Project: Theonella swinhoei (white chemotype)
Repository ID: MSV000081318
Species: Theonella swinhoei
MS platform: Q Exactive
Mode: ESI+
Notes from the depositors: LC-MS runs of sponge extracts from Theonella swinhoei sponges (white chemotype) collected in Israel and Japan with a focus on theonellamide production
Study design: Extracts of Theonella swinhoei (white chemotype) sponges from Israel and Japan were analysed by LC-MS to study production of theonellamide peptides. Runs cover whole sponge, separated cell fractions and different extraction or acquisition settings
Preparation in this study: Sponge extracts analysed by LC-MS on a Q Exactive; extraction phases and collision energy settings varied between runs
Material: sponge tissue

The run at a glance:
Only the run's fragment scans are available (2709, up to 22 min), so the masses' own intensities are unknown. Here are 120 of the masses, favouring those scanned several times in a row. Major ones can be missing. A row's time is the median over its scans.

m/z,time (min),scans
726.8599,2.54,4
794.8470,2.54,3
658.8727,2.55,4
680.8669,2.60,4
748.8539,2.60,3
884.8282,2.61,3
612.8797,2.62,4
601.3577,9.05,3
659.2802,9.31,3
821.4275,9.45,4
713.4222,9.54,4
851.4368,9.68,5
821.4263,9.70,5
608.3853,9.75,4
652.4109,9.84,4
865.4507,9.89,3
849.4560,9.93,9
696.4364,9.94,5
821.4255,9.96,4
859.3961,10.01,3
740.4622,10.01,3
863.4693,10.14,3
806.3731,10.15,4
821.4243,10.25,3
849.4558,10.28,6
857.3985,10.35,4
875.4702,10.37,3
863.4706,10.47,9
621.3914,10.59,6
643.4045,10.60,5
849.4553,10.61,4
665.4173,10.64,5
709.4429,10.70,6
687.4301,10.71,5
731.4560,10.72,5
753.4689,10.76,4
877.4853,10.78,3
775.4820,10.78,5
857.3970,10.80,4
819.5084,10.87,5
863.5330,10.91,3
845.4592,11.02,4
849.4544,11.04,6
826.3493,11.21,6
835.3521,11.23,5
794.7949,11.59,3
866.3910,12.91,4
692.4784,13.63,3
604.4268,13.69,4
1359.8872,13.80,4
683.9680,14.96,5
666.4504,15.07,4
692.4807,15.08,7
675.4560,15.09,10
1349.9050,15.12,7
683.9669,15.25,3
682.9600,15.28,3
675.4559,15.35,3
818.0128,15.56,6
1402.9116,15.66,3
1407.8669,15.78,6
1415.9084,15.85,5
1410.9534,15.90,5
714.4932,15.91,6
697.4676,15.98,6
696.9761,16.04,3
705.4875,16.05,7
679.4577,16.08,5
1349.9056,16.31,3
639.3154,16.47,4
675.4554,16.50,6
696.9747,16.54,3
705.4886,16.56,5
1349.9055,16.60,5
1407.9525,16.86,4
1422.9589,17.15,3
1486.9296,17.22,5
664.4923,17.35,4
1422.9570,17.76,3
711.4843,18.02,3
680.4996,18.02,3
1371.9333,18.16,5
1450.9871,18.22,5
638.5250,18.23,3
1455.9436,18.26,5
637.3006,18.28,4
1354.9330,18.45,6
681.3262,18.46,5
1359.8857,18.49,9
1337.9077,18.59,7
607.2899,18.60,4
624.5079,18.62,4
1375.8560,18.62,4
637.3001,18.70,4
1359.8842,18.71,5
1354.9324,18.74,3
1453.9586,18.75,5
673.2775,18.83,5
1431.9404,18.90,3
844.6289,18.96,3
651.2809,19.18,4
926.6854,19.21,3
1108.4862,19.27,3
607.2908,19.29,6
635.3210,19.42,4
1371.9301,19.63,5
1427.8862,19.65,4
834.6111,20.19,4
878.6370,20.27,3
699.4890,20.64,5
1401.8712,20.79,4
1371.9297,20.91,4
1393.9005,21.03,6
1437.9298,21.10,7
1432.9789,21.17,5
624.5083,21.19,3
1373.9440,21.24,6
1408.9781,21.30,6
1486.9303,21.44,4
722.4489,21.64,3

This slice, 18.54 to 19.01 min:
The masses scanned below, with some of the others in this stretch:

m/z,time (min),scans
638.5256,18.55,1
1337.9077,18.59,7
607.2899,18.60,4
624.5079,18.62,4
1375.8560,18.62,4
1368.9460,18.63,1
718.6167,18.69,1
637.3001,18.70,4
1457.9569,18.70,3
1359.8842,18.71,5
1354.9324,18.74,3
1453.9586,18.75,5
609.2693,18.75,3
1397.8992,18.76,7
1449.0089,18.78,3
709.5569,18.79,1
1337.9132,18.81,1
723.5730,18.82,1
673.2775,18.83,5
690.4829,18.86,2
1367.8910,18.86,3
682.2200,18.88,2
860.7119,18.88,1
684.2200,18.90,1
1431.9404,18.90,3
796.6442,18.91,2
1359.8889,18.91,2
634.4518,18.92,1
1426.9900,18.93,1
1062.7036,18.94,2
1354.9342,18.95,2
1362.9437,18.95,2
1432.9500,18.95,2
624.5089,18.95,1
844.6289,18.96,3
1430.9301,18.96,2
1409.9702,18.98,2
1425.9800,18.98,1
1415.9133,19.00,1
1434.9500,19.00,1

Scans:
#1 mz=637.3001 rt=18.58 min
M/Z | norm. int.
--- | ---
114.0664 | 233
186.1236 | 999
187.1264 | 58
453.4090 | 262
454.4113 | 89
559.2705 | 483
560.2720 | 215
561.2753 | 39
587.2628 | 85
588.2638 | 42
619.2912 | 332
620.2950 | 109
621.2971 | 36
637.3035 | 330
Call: Formula only (level 4): C35H42F2N4O3S, [M+H]+.
Assigned peaks: 637.3035 C35H43F2N4O3S+ precursor; 619.2912 C35H41F2N4O2S+ loss of H2O; 186.1236 C8H16N3O2+; 114.0664 C4H8N3O+

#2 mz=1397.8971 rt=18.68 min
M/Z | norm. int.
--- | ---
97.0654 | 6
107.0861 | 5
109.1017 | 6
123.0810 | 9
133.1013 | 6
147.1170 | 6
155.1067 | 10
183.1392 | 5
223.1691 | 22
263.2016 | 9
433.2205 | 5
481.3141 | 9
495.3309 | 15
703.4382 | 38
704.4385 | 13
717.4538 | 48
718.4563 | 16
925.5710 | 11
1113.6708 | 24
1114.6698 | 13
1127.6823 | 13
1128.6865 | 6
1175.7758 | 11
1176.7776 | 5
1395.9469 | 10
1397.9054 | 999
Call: Best ion formula, uncertain: C77H130NaO20+. A better scan would help confirm this.

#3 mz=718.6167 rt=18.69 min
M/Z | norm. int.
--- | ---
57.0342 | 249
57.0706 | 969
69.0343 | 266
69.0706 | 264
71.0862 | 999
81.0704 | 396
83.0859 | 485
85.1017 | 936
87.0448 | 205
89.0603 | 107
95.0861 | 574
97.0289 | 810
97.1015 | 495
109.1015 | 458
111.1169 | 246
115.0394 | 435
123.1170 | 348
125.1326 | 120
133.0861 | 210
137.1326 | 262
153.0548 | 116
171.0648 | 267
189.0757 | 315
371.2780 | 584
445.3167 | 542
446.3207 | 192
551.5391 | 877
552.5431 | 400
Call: Ion C41H84NO8+, likely [M+NH4]+ of C41H80O8; structure open.
Assigned peaks: 189.0757 C8H13O5+; 153.0548 C8H9O3+; 137.1326 C10H17+; 125.1326 C9H17+; 123.1170 C9H15+; 115.0394 C5H7O3+; 111.1169 C8H15+; 109.1015 C8H13+; 97.1015 C7H13+; 97.0289 C5H5O2+; 95.0861 C7H11+; 87.0448 C4H7O2+; 85.1017 C6H13+; 83.0859 C6H11+; 81.0704 C6H9+; 71.0862 C5H11+; 69.0706 C5H9+; 69.0343 C4H5O+; 57.0706 C4H9+; 57.0342 C3H5O+

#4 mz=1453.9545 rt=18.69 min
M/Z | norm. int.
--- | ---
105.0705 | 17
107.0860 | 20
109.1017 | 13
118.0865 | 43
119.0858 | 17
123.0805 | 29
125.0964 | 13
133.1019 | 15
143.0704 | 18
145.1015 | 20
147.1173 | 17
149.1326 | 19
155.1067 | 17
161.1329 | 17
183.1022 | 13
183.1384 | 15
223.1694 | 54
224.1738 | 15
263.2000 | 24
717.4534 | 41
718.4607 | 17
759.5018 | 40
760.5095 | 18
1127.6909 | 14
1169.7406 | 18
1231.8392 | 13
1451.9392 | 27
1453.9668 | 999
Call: Small ions: 161.1329 C12H17+, 149.1326 C11H17+, 147.1173 C11H15+, 145.1015 C11H13+, 133.1019 C10H13+, 125.0964 C8H13O+, 119.0858 C9H11+, 118.0865 C5H12NO2+, 109.1017 C8H13+, 107.0860 C8H11+, 105.0705 C8H9+.

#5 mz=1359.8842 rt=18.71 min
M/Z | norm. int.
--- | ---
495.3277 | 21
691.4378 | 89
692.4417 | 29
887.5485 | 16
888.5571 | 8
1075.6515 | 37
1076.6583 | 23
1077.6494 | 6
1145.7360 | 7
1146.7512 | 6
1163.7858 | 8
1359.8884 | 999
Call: Best ion formula, uncertain: C74H128NaO20+.

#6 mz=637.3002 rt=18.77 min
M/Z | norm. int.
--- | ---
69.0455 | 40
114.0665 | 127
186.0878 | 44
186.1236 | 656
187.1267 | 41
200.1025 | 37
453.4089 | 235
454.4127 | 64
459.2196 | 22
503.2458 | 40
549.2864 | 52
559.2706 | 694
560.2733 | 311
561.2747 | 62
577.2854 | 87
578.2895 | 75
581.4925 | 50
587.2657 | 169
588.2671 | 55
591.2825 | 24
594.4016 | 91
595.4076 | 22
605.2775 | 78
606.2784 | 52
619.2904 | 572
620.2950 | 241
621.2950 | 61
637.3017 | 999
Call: Mass differences fit H2O to 619.2904, CH4O to 605.2775. Small ions: 114.0665 C4H8N3O+, 69.0455 C3H5N2+.

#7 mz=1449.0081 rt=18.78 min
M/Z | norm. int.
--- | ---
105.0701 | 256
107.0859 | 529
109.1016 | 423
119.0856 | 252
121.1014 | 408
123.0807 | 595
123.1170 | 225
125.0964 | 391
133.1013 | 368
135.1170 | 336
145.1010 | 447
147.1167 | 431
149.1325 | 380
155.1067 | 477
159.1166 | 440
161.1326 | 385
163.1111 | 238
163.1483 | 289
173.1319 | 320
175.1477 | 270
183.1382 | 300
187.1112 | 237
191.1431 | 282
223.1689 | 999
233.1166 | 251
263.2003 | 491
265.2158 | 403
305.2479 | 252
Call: Small ions: 163.1483 C12H19+, 161.1326 C12H17+, 149.1325 C11H17+, 147.1167 C11H15+, 135.1170 C10H15+, 133.1013 C10H13+, 125.0964 C8H13O+, 123.1170 C9H15+, 121.1014 C9H13+, 119.0856 C9H11+, 109.1016 C8H13+, 107.0859 C8H11+, 105.0701 C8H9+.

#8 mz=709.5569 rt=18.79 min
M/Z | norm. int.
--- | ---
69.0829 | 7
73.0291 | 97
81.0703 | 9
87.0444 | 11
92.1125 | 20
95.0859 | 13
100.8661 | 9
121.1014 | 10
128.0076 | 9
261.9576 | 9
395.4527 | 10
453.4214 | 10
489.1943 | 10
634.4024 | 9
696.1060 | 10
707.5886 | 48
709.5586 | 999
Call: Best ion formula, uncertain: C40H78NaO8+. This ion alone may not settle the call.
Assigned peaks: 709.5586 C40H78NaO8+ precursor; 121.1014 C9H13+; 95.0859 C7H11+; 87.0444 C4H7O2+; 81.0703 C6H9+; 73.0291 C3H5O2+

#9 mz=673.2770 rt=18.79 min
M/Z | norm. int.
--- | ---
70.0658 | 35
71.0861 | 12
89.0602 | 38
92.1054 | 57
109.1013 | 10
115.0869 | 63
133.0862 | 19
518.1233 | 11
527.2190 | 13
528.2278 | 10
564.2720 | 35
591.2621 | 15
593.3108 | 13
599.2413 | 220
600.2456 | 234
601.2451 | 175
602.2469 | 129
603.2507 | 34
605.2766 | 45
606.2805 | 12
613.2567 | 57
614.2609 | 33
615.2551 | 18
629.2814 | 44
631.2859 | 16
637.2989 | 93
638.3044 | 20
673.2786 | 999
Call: Mass differences fit C2H4O2 to 613.2567. Small ions: 133.0862 C6H13O3+, 115.0869 C5H11N2O+, 89.0602 C4H9O2+, 70.0658 C4H8N+. Commonly read as 89.0602 (polyethylene glycol unit), 70.0658 (proline immonium), though other structures fit.

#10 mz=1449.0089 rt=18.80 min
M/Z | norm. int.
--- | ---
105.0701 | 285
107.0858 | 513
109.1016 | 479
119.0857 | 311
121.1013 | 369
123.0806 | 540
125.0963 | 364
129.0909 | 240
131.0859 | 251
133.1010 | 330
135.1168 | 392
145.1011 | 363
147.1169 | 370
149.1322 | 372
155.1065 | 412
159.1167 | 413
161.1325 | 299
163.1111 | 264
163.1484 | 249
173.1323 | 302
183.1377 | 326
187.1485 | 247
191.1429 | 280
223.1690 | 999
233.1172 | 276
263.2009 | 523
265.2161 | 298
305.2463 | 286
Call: Small ions: 163.1484 C12H19+, 161.1325 C12H17+, 147.1169 C11H15+, 145.1011 C11H13+, 135.1168 C10H15+, 133.1010 C10H13+, 131.0859 C10H11+, 121.1013 C9H13+, 119.0857 C9H11+, 109.1016 C8H13+, 107.0858 C8H11+, 105.0701 C8H9+.

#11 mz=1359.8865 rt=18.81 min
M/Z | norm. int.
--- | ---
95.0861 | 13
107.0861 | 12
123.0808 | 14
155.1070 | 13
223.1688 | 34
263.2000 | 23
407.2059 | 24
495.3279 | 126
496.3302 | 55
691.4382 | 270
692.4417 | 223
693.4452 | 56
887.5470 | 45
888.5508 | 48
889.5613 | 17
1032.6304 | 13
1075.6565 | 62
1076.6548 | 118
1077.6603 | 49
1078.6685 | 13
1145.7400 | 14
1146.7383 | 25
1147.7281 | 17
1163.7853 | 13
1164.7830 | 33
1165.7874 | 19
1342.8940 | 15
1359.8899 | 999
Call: Best ion formula, uncertain: C74H128NaO20+.

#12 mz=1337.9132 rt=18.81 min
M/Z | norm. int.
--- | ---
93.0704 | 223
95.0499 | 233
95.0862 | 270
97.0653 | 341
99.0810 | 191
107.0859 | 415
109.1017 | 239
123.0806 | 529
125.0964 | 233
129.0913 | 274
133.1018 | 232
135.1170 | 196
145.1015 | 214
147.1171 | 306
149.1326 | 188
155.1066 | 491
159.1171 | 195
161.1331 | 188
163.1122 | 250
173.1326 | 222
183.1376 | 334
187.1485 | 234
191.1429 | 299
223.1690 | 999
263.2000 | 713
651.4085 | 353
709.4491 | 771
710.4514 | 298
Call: Small ions: 173.1326 C13H17+, 163.1122 C11H15O+, 161.1331 C12H17+, 159.1171 C12H15+, 149.1326 C11H17+, 147.1171 C11H15+, 145.1015 C11H13+, 135.1170 C10H15+, 133.1018 C10H13+, 129.0913 C7H13O2+, 125.0964 C8H13O+, 109.1017 C8H13+, 107.0859 C8H11+, 99.0810 C6H11O+, 97.0653 C6H9O+, 95.0862 C7H11+, 95.0499 C6H7O+, 93.0704 C7H9+.

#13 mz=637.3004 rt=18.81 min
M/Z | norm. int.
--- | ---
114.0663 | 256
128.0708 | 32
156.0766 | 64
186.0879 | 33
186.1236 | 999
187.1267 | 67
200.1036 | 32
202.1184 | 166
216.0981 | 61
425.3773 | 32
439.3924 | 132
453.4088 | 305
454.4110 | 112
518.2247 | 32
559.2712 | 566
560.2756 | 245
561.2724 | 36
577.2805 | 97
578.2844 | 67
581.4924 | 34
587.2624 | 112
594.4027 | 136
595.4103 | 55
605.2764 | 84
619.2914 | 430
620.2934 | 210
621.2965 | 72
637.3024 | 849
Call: Mass differences fit H2O to 619.2914. Small ions: 114.0663 C4H8N3O+.

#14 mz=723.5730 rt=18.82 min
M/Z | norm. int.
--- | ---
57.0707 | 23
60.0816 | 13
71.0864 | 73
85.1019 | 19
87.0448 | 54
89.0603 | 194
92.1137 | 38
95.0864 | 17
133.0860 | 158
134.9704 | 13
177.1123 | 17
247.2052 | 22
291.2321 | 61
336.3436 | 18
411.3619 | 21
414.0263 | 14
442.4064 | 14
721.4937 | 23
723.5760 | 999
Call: Ion C41H80NaO8+, likely [M+Na]+ of C41H80O8; structure open. This ion alone may not settle the call.
Assigned peaks: 723.5760 C41H80NaO8+ precursor; 291.2321 C19H31O2+; 247.2052 C15H28NaO+; 95.0864 C7H11+; 87.0448 C4H7O2+; 85.1019 C6H13+; 71.0864 C5H11+; 57.0707 C4H9+

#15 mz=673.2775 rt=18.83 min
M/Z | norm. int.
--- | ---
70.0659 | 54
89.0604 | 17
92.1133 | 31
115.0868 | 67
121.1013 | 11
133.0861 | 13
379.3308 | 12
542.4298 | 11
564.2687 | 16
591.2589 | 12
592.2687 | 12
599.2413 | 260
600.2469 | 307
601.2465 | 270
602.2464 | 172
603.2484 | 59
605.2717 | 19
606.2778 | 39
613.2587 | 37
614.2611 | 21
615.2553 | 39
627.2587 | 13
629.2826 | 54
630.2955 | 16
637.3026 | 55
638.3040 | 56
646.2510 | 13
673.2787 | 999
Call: Mass differences fit HCl to 637.3026, C2H4O2 to 613.2587. Small ions: 115.0868 C5H11N2O+, 89.0604 C4H9O2+, 70.0659 C4H8N+. Commonly read as 70.0659 (proline immonium), though other structures fit.

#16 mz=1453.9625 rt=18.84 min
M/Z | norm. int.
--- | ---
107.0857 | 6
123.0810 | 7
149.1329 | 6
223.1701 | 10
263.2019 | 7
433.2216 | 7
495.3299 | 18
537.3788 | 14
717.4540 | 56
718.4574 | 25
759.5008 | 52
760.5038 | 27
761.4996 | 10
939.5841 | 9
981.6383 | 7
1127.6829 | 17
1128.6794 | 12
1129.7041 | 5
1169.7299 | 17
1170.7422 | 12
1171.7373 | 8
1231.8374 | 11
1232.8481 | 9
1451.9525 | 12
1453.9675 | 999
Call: Small ions: 149.1329 C11H17+, 123.0810 C8H11O+, 107.0857 C8H11+.

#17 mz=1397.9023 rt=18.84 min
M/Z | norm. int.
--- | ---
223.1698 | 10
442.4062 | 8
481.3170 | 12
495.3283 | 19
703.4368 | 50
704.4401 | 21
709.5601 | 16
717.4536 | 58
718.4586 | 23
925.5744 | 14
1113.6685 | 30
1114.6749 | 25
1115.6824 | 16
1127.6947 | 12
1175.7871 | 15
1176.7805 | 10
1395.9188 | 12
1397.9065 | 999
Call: Ion C77H130NaO20+, likely [M+Na]+ of C77H130O20; structure open.

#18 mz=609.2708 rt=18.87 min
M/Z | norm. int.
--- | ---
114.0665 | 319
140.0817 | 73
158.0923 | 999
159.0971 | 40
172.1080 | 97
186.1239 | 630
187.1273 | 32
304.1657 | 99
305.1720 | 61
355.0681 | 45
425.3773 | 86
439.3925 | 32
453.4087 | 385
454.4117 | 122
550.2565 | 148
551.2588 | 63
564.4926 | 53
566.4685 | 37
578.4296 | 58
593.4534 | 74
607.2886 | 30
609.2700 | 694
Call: Small ions: 172.1080 C7H14N3O2+, 158.0923 C6H12N3O2+, 140.0817 C6H10N3O+, 114.0665 C4H8N3O+.

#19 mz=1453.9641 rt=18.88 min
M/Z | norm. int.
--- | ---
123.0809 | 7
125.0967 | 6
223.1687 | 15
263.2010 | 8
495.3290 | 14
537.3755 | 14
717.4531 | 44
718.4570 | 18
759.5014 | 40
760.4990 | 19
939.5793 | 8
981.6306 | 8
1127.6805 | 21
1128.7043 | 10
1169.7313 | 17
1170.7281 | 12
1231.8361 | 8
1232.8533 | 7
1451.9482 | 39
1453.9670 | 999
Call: Small ions: 125.0967 C8H13O+, 123.0809 C8H11O+.

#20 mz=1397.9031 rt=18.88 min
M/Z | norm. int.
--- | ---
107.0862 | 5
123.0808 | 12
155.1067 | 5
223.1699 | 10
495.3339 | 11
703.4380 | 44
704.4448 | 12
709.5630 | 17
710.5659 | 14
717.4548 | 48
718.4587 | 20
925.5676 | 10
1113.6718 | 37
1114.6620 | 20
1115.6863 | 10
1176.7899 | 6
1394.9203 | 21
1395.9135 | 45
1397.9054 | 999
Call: Best ion formula, uncertain: C77H130NaO20+. A better scan would help confirm this.

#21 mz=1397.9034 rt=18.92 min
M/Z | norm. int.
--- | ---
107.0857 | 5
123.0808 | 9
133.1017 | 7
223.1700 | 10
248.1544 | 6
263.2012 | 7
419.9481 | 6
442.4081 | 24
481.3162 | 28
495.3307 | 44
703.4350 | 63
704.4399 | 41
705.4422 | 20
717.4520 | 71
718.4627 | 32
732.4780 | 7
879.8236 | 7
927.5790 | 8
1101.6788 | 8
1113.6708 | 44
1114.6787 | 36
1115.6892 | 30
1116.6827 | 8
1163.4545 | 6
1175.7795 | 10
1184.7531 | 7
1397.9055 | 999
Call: Ion C77H130NaO20+, likely [M+Na]+ of C77H130O20; structure open.

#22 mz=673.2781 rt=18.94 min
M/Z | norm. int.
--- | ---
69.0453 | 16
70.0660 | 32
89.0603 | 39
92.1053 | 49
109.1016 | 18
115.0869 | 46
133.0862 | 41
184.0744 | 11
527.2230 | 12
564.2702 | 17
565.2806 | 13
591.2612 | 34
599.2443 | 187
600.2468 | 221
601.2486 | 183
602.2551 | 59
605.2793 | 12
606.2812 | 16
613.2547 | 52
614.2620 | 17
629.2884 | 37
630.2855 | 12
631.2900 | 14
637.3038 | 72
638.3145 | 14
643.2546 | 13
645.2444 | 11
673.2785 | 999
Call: Mass differences fit HCl to 637.3038. Small ions: 115.0869 C5H11N2O+, 109.1016 C8H13+, 89.0603 C4H9O2+, 70.0660 C4H8N+, 69.0453 C3H5N2+. Commonly read as 89.0603 (polyethylene glycol unit), though other structures fit.

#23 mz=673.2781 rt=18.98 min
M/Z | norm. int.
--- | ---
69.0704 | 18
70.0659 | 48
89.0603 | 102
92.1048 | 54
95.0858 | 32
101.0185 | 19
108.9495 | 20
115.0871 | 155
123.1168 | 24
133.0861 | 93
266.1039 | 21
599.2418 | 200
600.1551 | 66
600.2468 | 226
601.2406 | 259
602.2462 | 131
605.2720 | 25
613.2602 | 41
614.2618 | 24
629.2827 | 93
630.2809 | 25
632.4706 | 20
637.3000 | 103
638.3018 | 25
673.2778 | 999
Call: Mass differences fit C2H4O2 to 613.2602. Small ions: 123.1168 C9H15+, 115.0871 C5H11N2O+, 95.0858 C7H11+, 89.0603 C4H9O2+, 70.0659 C4H8N+, 69.0704 C5H9+. Commonly read as 89.0603 (polyethylene glycol unit), 70.0659 (proline immonium), though other structures fit.

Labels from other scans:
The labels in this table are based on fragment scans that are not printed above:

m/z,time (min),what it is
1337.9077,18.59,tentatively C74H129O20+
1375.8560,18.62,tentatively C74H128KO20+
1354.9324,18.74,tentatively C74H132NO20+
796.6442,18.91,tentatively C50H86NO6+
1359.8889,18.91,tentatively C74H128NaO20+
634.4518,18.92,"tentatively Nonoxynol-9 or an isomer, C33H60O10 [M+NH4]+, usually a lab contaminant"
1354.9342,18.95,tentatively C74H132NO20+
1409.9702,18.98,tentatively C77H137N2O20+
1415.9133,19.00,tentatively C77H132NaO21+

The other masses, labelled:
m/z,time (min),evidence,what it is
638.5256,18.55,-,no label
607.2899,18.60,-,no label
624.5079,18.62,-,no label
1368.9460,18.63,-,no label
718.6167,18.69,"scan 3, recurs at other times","probably C41H80O8 [M+NH4]+ (perhaps background, or a peak's tail)"
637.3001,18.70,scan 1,probably C35H42F2N4O3S [M+H]+
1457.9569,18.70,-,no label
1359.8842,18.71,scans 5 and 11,tentatively C74H128NaO20+
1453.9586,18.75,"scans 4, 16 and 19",no label
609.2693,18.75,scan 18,no label
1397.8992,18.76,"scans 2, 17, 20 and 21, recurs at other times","probably C77H130O20 [M+Na]+ (perhaps background, or a peak's tail)"
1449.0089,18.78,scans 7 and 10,no label
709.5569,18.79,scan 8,tentatively C40H78NaO8+
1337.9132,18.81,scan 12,no label
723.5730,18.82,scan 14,probably C41H80O8 [M+Na]+
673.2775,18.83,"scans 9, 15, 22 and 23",no label
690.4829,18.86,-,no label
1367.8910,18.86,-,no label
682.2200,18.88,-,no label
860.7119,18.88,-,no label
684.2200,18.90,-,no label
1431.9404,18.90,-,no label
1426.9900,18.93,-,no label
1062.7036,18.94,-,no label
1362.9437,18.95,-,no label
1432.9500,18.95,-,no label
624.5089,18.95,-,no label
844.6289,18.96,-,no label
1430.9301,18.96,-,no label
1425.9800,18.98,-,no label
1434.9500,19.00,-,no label